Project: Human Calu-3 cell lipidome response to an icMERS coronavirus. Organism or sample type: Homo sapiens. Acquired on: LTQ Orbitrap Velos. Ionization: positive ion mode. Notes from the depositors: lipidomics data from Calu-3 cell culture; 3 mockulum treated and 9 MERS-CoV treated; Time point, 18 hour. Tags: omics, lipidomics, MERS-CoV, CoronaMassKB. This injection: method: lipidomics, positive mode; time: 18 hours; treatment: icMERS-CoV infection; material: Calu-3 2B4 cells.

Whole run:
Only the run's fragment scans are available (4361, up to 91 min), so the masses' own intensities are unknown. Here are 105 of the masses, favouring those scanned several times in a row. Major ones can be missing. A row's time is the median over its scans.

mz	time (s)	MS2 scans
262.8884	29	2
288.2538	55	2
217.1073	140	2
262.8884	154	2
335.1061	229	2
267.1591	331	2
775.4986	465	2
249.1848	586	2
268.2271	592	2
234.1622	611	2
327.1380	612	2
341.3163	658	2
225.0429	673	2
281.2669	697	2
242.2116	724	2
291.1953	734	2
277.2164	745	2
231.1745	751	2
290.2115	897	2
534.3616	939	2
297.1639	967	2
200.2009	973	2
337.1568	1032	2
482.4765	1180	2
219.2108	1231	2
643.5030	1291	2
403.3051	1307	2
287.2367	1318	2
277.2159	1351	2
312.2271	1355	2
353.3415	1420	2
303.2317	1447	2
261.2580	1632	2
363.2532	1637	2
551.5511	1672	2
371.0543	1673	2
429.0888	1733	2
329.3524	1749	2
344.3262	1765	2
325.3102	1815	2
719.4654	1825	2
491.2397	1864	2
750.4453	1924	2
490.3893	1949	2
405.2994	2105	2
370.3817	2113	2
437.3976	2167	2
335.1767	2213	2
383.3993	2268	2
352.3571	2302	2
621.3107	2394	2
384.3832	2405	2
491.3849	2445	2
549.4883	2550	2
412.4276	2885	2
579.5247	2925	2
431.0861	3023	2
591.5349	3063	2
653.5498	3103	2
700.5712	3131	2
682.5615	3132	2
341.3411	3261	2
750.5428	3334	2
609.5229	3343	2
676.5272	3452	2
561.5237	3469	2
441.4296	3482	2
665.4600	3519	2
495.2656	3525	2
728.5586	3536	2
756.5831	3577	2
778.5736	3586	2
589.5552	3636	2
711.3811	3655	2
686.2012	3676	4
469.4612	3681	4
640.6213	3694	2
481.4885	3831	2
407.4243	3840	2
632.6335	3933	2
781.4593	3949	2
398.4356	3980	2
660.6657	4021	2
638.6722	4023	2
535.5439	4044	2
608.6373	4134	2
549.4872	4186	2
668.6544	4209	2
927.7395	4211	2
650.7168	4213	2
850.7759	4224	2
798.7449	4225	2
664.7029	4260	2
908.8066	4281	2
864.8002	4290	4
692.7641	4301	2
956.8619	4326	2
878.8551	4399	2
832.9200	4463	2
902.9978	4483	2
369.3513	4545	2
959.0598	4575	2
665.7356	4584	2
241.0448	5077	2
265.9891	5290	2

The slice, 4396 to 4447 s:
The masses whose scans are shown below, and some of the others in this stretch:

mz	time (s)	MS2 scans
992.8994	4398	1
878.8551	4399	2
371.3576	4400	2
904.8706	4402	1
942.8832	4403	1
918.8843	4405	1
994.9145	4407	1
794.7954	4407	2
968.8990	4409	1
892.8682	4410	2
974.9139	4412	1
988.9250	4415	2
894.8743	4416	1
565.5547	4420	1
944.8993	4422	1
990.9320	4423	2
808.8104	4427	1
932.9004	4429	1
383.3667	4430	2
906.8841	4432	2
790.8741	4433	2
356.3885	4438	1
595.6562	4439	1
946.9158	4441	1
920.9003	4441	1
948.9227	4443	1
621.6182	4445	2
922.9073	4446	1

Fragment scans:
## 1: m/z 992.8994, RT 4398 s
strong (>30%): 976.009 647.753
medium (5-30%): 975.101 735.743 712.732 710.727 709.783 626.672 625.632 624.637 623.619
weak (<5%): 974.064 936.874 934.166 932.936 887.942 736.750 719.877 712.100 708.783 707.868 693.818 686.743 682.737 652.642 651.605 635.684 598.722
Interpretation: Tentative composition C65H118NO5+. This scan alone may not settle the call.

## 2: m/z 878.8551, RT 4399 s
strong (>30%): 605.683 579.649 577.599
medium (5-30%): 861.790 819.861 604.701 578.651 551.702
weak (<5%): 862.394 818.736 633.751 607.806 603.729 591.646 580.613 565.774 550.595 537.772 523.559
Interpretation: Tentative composition C56H112NO5+. This scan alone may not settle the call.

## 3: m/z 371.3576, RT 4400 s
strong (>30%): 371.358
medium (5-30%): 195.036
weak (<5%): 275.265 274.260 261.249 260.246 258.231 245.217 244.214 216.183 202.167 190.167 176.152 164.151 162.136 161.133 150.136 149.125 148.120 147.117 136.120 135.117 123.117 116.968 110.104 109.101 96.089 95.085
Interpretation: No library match. No confident formula. By mass alone: 161.133 C12H17+, 147.117 C11H15+, 135.117 C10H15+, 123.117 C9H15+, 109.101 C8H13+, 95.085 C7H11+.

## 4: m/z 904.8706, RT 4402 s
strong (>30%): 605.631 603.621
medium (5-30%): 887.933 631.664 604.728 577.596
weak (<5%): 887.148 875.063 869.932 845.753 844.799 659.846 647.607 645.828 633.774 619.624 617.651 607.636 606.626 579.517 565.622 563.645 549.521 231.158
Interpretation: Tentative composition C58H114NO5+. This scan alone may not settle the call.

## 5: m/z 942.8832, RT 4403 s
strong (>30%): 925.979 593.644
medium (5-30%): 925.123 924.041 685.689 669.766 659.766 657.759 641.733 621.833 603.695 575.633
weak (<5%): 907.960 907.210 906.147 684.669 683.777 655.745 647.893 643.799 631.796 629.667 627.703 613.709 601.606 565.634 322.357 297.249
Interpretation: Tentative composition C61H116NO5+. This scan alone may not settle the call.

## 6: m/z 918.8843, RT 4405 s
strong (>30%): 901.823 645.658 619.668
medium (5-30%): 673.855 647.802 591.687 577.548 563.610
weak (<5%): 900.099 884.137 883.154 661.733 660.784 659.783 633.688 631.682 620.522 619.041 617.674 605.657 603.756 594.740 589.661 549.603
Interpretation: Tentative composition C59H116NO5+.

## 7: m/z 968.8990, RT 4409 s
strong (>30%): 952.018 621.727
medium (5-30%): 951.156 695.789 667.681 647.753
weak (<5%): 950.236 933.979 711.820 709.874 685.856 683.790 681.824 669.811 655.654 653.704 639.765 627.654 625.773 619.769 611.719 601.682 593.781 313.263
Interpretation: Tentative composition C63H118NO5+. This scan alone may not settle the call.

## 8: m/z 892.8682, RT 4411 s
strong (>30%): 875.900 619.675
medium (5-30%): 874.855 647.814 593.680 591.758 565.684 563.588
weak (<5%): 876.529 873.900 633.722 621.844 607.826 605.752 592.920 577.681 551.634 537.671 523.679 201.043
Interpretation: Tentative composition C57H114NO5+.
Peak formulas, by exact mass:
619.675 C43H87O+

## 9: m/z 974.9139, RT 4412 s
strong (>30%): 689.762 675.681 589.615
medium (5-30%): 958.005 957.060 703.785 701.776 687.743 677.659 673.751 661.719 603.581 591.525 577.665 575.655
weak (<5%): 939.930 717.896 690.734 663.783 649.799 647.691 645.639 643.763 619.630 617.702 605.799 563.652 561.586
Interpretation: Tentative composition C62H120NO6+. This scan alone may not settle the call.

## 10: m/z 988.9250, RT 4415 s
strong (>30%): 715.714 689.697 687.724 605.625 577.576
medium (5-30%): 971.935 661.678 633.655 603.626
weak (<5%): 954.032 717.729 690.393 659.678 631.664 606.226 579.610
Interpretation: Tentative composition C63H122NO6+.

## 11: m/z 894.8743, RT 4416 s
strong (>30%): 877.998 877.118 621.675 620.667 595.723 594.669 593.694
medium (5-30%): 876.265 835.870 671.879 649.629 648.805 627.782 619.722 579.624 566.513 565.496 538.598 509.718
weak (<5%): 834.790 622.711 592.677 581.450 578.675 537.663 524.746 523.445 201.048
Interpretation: Tentative composition C57H114NO5+. The selected precursor is its M+2 isotope peak.

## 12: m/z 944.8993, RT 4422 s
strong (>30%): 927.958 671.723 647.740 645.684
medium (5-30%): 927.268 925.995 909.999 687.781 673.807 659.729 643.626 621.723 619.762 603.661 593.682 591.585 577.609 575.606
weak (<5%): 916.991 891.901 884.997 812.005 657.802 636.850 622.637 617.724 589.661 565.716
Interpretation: Tentative composition C61H118NO5+. This scan alone may not settle the call.

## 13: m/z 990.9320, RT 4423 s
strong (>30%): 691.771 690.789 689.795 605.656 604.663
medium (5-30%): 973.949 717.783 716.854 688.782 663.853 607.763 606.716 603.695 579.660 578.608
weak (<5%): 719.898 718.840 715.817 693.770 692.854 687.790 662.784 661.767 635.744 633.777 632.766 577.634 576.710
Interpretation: Tentative composition C63H122NO6+. The selected precursor is its M+2 isotope peak.

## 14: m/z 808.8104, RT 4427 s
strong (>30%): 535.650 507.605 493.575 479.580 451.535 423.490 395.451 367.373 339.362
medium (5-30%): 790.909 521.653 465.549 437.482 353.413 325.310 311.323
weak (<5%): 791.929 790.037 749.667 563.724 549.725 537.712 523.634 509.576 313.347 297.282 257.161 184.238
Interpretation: Tentative composition C52H106NO4+. This scan alone may not settle the call.

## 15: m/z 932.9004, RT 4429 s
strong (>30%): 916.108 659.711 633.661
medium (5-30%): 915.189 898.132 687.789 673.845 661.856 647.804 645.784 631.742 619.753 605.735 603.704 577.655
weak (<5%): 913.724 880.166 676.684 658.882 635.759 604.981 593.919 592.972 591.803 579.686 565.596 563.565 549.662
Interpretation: Tentative composition C60H118NO5+.

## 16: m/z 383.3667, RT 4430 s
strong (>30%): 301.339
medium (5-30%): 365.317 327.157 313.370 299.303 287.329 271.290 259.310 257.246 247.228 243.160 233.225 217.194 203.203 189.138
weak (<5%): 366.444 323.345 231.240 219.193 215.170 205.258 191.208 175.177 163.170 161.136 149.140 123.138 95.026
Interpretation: Composition C28H47+; not identified further. This scan alone may not settle the call. Much of the strong signal is not assigned to this ion.

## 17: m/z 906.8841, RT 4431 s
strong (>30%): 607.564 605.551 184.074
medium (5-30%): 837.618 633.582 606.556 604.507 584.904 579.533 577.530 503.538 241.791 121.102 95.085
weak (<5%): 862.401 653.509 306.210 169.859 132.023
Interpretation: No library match. No confident formula. By mass alone: 121.102 C9H13+, 95.085 C7H11+.

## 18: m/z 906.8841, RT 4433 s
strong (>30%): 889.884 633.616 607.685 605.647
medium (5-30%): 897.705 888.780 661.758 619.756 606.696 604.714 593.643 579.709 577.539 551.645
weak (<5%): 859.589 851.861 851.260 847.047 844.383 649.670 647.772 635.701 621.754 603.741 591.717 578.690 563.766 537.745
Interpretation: Tentative composition C58H116NO5+.

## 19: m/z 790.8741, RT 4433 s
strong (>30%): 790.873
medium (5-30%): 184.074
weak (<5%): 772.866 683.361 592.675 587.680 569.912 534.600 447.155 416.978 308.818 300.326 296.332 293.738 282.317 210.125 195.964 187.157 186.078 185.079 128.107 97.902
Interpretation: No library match. No confident formula. Neutral losses: H2O to 772.866. By mass alone: 128.107 C7H14NO+.

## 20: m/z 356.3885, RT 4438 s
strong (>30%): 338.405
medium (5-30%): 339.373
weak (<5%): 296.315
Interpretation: Composition C23H50NO+; not identified further. This scan alone may not settle the call.

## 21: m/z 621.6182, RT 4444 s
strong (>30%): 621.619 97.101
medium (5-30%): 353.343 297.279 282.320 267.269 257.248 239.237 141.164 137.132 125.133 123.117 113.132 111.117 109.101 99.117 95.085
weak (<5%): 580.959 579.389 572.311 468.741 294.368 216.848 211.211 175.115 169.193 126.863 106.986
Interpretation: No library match. Formula candidates: C41H81O3+ 0.80. If right, neutral C41H80O3, [M+H]+. Under C41H81O3+: fragment formulas: 353.343 C23H45O2+, 297.279 C19H37O2+, 267.269 C18H35O+, 257.248 C16H33O2+, 239.237 C16H31O+, 141.164 C10H21+, 137.132 C10H17+, 125.133 C9H17+, 123.117 C9H15+, 113.132 C8H17+, 111.117 C8H15+, 109.101 C8H13+, 99.117 C7H15+, 97.101 C7H13+, 95.085 C7H11+.

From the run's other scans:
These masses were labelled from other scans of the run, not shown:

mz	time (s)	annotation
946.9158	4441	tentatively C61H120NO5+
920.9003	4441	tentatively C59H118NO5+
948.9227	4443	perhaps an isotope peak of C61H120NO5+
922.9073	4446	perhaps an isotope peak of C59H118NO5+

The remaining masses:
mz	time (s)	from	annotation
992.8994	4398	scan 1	tentatively C65H118NO5+
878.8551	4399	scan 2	tentatively C56H112NO5+
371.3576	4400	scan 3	unlabelled
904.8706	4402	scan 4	tentatively C58H114NO5+
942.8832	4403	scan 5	tentatively C61H116NO5+
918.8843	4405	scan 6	tentatively C59H116NO5+
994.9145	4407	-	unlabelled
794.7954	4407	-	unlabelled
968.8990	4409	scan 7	tentatively C63H118NO5+
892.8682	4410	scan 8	tentatively C57H114NO5+
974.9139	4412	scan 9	tentatively C62H120NO6+
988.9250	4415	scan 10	tentatively C63H122NO6+
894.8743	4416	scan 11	perhaps an isotope peak of C57H114NO5+
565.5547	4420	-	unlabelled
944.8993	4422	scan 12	tentatively C61H118NO5+
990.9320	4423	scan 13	perhaps an isotope peak of C63H122NO6+
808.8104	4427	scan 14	tentatively C52H106NO4+
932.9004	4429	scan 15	tentatively C60H118NO5+
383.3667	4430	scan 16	probably C28H47+ (the spectrum may be mixed)
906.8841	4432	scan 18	tentatively C58H116NO5+
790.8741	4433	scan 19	unlabelled
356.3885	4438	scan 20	probably C23H50NO+
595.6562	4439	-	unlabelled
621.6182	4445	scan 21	unlabelled